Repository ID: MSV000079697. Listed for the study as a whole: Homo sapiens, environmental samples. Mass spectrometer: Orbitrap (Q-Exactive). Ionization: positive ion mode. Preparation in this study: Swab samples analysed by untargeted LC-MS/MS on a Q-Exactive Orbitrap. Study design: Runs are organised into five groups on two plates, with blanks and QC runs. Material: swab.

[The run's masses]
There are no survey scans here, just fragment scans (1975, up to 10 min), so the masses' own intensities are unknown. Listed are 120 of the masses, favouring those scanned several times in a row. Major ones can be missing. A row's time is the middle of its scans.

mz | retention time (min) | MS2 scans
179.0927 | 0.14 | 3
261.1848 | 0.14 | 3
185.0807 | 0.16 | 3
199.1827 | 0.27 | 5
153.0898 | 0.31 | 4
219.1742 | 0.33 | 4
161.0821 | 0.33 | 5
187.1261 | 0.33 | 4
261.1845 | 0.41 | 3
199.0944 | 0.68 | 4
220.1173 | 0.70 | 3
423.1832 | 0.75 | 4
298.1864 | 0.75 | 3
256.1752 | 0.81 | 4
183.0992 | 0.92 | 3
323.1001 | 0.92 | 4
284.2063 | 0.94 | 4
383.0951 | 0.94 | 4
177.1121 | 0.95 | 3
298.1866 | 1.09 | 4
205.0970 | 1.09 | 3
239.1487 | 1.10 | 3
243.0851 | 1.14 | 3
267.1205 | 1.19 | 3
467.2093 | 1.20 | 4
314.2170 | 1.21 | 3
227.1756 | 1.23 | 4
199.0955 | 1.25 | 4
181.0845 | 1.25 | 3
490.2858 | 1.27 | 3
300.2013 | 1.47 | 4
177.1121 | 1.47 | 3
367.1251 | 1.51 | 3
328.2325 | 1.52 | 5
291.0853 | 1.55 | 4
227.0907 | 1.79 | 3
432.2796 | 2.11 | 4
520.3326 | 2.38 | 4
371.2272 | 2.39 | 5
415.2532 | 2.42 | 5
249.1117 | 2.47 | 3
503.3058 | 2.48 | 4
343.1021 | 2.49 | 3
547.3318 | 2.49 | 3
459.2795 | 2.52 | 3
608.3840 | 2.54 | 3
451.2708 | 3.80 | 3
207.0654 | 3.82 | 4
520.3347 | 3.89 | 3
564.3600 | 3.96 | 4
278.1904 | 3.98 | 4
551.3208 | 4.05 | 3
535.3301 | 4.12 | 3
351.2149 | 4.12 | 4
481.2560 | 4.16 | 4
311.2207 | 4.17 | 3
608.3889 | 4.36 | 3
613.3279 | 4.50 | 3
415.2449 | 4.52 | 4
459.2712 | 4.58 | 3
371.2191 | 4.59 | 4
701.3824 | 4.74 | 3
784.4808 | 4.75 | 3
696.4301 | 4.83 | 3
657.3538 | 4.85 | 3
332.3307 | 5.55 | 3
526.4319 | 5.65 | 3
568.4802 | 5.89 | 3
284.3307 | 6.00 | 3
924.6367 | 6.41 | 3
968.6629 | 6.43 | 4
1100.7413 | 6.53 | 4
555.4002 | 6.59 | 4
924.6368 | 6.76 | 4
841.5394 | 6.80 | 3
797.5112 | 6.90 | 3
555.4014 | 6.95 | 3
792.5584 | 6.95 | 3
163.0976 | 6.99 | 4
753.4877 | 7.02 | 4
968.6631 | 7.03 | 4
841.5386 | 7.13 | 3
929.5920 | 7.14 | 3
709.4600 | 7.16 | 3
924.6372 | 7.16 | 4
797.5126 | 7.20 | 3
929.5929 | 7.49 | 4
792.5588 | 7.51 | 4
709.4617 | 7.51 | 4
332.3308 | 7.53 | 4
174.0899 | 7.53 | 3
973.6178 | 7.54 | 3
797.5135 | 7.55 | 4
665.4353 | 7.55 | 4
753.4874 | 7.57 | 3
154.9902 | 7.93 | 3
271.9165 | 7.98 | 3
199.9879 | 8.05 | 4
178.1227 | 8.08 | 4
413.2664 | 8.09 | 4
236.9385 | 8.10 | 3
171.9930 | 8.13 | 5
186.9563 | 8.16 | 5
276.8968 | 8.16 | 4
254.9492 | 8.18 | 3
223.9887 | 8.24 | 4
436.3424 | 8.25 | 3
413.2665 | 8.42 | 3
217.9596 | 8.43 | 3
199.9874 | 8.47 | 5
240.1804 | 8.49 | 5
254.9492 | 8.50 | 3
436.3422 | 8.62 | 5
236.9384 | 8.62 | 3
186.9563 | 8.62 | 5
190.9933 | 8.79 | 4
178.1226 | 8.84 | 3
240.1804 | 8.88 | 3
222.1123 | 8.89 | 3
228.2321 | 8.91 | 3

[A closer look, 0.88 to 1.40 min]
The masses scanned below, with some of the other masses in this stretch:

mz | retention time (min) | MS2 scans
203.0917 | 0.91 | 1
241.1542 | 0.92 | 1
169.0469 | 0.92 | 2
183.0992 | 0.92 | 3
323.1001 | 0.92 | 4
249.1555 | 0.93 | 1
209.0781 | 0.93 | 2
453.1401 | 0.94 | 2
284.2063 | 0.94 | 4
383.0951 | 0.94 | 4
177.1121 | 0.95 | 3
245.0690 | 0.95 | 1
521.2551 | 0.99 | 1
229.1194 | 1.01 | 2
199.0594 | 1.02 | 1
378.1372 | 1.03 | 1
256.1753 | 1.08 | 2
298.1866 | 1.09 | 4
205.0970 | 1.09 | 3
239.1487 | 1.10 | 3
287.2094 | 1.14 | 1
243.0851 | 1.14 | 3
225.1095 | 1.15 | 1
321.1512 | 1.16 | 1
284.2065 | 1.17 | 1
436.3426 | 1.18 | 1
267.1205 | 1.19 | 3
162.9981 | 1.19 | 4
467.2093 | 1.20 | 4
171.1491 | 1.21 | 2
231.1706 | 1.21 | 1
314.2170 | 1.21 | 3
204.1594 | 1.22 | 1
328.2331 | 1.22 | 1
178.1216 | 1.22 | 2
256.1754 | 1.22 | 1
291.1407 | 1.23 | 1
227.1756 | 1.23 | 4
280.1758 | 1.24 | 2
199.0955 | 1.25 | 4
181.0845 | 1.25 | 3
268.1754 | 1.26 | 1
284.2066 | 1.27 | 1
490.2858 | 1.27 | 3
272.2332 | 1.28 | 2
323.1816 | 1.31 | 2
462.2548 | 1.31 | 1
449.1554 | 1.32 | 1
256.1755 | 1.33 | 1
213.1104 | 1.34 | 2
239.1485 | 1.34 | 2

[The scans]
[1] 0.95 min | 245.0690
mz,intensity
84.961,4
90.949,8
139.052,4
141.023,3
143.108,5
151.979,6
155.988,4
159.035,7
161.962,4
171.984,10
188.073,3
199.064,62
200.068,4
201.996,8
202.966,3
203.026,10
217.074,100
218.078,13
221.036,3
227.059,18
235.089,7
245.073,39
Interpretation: Reads as metal adduct ion. This scan alone may not settle the call. Confidence 0.83.

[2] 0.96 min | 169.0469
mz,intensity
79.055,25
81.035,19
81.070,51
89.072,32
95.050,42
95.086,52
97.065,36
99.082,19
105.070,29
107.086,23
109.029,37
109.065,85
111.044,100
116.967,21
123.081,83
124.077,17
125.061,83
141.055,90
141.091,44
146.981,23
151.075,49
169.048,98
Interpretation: Ion formula probably C6H10NaO4+. This scan alone may not settle the call. Much of the strong signal is not assigned to this ion.

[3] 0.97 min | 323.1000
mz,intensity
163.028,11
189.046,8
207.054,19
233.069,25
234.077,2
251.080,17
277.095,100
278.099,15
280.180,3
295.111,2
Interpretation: Reads as metal adduct ion. Confidence 0.51.

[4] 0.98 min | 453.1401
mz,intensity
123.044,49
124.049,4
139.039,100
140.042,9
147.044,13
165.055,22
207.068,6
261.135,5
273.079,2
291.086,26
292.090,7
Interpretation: Tentatively Catechin 7-O-glucopyranoside, OCC1OC(Oc2cc(O)c3c(c2)OC(c2ccc(O)c(O)c2)C(O)C3)C(O)C(O)C1O or a related isomer (C21H24O11, [M+H]+). Confidence 0.50. Likely class: Flavonoids.
Assigned peaks: 291.086: C15H15O6+; 165.055: C9H9O3+; 147.044: C9H7O2+; 139.039: C7H7O3+; 123.044: C7H7O2+

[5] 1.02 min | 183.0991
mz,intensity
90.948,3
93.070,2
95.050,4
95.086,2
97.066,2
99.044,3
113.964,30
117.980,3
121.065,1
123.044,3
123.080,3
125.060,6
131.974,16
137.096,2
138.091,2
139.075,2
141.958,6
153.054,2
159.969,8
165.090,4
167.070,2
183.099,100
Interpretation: Ion formula probably C6H11N6O+. This scan alone may not settle the call.

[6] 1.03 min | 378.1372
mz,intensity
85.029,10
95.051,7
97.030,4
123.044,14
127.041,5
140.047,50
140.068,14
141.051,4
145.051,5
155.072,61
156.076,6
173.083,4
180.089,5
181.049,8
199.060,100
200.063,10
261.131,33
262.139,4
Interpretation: Ion formula probably C15H24NO10+. Confidence 0.89. Likely class: Tannins. This scan alone may not settle the call.
Assigned peaks: 199.060: C9H11O5+; 181.049: C9H9O4+; 155.072: C11H9N+•; 140.047: C7H8O3+•; 123.044: C7H7O2+; 85.029: C4H5O2+

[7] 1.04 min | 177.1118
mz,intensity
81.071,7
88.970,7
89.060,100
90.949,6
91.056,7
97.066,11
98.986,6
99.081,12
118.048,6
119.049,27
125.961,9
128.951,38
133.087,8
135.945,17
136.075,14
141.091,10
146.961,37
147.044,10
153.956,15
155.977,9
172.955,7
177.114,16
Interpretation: Ion formula probably C8H17O4+. Much of the strong signal is not assigned to this ion.

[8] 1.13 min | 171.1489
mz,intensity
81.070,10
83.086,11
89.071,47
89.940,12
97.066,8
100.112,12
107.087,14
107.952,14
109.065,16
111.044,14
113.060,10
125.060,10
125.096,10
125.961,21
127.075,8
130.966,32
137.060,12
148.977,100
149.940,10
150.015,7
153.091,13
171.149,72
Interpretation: Ion formula probably C9H19N2O+. Much of the strong signal is not assigned to this ion.

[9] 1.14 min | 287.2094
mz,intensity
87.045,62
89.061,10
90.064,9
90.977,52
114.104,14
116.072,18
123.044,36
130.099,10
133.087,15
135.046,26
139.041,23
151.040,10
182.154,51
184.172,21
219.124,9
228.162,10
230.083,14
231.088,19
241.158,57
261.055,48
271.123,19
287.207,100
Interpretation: Small ions: 87.045 C4H7O2+.

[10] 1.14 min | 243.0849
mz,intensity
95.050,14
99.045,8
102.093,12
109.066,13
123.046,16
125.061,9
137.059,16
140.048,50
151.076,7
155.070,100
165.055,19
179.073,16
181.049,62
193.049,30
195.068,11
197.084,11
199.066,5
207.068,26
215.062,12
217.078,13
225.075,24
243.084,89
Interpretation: Precursor loses H2O to 225.075.

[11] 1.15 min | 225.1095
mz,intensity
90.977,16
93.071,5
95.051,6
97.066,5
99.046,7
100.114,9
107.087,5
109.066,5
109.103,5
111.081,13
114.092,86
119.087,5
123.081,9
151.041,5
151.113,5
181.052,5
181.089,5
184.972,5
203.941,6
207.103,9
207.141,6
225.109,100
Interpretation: Ion formula probably C10H18NaO4+. This scan alone may not settle the call.

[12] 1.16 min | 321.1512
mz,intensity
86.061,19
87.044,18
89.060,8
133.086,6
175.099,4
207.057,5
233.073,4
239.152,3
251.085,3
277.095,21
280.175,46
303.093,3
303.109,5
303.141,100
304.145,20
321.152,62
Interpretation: Precursor loses H2O to 303.141. Small ions: 89.060 C4H9O2+, 87.044 C4H7O2+, 86.061 C4H8NO+.

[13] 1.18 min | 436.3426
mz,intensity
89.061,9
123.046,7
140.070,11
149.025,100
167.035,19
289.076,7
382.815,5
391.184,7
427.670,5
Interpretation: Ion formula probably C26H46NO4+. This scan alone may not settle the call.

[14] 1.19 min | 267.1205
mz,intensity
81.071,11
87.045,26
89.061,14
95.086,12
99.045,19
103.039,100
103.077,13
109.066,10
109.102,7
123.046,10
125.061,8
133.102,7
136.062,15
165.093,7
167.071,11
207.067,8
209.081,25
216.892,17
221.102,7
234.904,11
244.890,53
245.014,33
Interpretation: Small ions: 109.102 C8H13+, 103.039 C4H7O3+, 99.045 C5H7O2+, 95.086 C7H11+.

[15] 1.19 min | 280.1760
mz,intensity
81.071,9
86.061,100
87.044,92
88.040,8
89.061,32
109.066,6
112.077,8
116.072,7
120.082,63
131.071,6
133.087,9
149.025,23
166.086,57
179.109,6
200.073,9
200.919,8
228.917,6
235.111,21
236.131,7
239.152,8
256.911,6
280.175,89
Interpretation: Ion formula probably C12H26NO6+. This ion alone may not settle the call. Confidence 0.80.
Assigned peaks: 280.175: C12H26NO6+ (precursor); 166.086: C9H12NO2+; 131.071: C6H11O3+; 116.072: C5H10NO2+; 112.077: C6H10NO+; 88.040: C3H6NO2+; 87.044: C4H7O2+; 86.061: C4H8NO+; 81.071: C6H9+

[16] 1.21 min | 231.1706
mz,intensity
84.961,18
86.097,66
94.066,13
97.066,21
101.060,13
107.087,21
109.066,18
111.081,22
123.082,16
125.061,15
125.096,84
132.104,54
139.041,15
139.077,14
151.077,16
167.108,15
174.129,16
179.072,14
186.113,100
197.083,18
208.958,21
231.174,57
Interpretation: Likely formula C11H22N2O3 ([M+H]+, ion C11H23N2O3+). This scan alone may not settle the call. Confidence 0.82.
Chance of each structure for C11H22N2O3 [M+H]+: 2-(5-aminopentanoylamino)-4-methylpentanoic acid, CC(C)CC(NC(=O)CCCCN)C(=O)O (16%); Valylleucine, CC(C)CC(NC(=O)C(N)C(C)C)C(=O)O (8%); something else (76%)
Assigned peaks: 186.113: C9H16NO3+ loss of C2H7N; 125.096: C8H13O+; 123.082: C8H11O+; 111.081: C7H11O+; 101.060: C5H9O2+; 94.066: C6H8N+; 86.097: C5H12N+

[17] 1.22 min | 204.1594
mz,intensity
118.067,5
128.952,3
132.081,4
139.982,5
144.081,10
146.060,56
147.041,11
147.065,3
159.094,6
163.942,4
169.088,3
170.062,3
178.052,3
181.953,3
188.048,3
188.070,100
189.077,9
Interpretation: Ion formula probably C10H22NO3+. This scan alone may not settle the call. Much of the strong signal is not assigned to this ion.

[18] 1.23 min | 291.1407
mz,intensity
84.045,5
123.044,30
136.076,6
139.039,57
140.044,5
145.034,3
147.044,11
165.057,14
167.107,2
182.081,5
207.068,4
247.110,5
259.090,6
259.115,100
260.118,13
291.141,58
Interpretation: Precursor loses CH4O to 259.115. Small ions: 84.045 C4H6NO+.

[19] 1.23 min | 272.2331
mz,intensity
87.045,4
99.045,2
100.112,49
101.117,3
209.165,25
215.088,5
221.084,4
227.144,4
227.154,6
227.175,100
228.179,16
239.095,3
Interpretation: Precursor loses C2H7N to 227.175. Small ions: 100.112 C6H14N+. Ranked ion formulas (unconfirmed): C14H30N3O2+ 0.26.

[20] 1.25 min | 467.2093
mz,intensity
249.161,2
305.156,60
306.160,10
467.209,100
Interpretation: Likely formula C18H36O12 ([M+Na]+, ion C18H36NaO12+). This scan alone may not settle the call. Confidence 0.72.
Chance of each structure for C18H36O12 [M+Na]+: OCCOCCOCCOCCOCCOCCOC1OC(CO)C(O)C(O)C1O (in silico) (11%); something else (89%)
Assigned peaks: 467.209: C18H36NaO12+ (precursor); 305.156: C12H26NaO7+

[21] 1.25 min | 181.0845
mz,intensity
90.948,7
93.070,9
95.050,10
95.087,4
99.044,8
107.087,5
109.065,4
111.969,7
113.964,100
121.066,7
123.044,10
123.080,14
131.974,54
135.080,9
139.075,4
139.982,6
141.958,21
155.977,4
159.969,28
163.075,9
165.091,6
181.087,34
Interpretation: Reads as inorganic or metal-containing ion. This scan alone may not settle the call. Confidence 0.76.

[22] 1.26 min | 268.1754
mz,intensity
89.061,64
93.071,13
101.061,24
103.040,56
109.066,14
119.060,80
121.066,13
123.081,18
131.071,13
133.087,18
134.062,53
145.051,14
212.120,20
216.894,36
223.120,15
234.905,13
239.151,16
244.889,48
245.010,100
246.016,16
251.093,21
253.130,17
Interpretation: Ion formula probably C11H26NO6+. This scan alone may not settle the call.

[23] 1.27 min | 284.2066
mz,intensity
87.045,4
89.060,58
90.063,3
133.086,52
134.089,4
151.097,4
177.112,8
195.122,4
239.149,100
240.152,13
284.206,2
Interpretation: [M+NH4]+ of C12H26O6; best candidate, uncertain: 3,6,9,12,15-Pentaoxaheptadecan-1-ol, CCOCCOCCOCCOCCOCCO. Confidence 0.55. Likely class: Organooxygen compounds.
Chance of each structure for C12H26O6 [M+NH4]+: 3,6,9,12,15-Pentaoxaheptadecan-1-ol, CCOCCOCCOCCOCCOCCO (55%); something else (45%)
Assigned peaks: 284.206: C12H30NO6+ (precursor); 239.149: C10H23O6+ loss of C2H7N; 195.122: C8H19O5+ loss of C4H11NO; 151.097: C6H15O4+; 89.060: C4H9O2+; 87.045: C4H7O2+

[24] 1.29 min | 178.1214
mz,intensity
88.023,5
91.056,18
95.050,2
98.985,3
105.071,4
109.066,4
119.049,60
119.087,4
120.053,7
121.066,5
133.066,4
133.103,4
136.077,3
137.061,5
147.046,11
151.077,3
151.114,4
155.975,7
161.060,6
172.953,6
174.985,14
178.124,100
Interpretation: Precursor loses C3H9N to 119.049.

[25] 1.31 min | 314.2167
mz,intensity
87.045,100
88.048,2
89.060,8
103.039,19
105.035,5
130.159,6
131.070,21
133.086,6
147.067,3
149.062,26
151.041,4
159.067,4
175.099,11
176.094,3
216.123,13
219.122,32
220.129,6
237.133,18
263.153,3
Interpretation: Ion formula probably C13H32NO7+. This ion alone may not settle the call. Confidence 0.77.
Assigned peaks: 237.133: C10H21O6+; 219.122: C10H19O5+; 216.123: C10H18NO4+; 131.070: C6H11O3+; 130.159: C8H20N+; 103.039: C4H7O3+; 89.060: C4H9O2+; 87.045: C4H7O2+

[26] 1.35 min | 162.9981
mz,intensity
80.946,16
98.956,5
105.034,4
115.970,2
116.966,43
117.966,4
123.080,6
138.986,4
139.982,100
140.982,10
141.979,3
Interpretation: Reads as inorganic or metal-containing ion. Confidence 0.80.

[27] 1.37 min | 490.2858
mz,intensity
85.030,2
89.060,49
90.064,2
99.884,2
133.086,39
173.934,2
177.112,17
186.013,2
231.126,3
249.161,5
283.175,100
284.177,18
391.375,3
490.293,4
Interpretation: Ion formula probably C20H44NO12+. This ion alone may not settle the call. Confidence 0.64.
Assigned peaks: 283.175: C12H27O7+; 89.060: C4H9O2+

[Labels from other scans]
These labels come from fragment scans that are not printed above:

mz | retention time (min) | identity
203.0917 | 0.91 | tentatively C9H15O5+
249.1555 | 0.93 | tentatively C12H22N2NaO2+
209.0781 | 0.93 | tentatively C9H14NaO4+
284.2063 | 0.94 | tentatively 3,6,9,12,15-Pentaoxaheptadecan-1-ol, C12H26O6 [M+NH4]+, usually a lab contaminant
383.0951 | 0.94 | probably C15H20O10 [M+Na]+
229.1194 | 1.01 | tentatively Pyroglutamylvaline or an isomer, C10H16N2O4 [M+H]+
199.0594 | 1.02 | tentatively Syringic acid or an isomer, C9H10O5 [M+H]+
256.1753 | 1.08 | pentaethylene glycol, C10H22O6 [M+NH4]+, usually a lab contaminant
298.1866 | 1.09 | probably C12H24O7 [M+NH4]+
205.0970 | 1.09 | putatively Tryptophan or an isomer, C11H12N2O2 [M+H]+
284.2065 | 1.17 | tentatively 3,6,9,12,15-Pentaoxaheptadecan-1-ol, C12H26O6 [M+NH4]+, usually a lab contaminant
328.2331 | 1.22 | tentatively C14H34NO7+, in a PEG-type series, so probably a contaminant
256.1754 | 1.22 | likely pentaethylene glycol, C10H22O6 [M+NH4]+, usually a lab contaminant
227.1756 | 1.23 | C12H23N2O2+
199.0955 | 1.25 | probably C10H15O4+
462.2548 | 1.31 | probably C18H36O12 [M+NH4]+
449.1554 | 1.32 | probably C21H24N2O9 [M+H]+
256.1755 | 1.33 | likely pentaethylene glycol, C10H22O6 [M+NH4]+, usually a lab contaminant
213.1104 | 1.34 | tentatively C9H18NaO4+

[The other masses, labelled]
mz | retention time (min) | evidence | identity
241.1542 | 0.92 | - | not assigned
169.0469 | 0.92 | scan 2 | tentatively C6H10NaO4+ (the spectrum may be mixed)
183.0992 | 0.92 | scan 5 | tentatively C6H11N6O+
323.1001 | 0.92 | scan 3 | probably a metal adduct ion
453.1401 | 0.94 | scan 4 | tentatively Catechin 7-O-glucopyranoside or an isomer, C21H24O11 [M+H]+
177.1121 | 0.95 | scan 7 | tentatively C8H17O4+ (the spectrum may be mixed)
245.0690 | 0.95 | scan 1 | probably a metal adduct ion
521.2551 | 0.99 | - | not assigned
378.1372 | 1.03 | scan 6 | tentatively C15H24NO10+
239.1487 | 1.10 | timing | probably [M+H]+ of the molecule that gives 256.1753 (pentaethylene glycol), usually a lab contaminant
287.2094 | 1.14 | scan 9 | not assigned
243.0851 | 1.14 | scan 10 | not assigned
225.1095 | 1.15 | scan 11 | tentatively C10H18NaO4+
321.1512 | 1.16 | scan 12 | not assigned
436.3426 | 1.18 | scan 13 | tentatively C26H46NO4+
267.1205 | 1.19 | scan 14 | not assigned
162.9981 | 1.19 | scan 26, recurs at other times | probably an inorganic or metal-containing ion (perhaps background, or a peak's tail)
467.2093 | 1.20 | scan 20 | probably C18H36O12 [M+Na]+
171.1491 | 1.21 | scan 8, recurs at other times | tentatively C9H19N2O+ (the spectrum may be mixed) (perhaps background, or a peak's tail)
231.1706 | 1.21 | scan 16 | probably C11H22N2O3 [M+H]+
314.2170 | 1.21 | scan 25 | tentatively C13H32NO7+
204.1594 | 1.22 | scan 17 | tentatively C10H22NO3+ (the spectrum may be mixed)
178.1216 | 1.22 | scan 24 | not assigned
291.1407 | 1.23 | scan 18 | not assigned
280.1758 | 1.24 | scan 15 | tentatively C12H26NO6+
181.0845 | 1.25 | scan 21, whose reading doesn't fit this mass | not assigned
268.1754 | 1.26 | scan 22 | tentatively C11H26NO6+
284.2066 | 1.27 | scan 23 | tentatively 3,6,9,12,15-Pentaoxaheptadecan-1-ol, C12H26O6 [M+NH4]+, usually a lab contaminant
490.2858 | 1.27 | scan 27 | tentatively C20H44NO12+
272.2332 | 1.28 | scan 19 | not assigned
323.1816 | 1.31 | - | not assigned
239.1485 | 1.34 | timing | probably [M+H]+ of the molecule that gives 256.1755 (likely pentaethylene glycol), usually a lab contaminant

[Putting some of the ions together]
- At 1.08 min, 2 masses probably come from one molecule, pentaethylene glycol (C10H22O6), usually a lab contaminant: 256.1753 [M+NH4]+ and 239.1487 [M+H]+.
- At 1.33 min, 2 masses probably come from one molecule, likely pentaethylene glycol (C10H22O6), usually a lab contaminant: 256.1755 [M+NH4]+ and 239.1485 [M+H]+.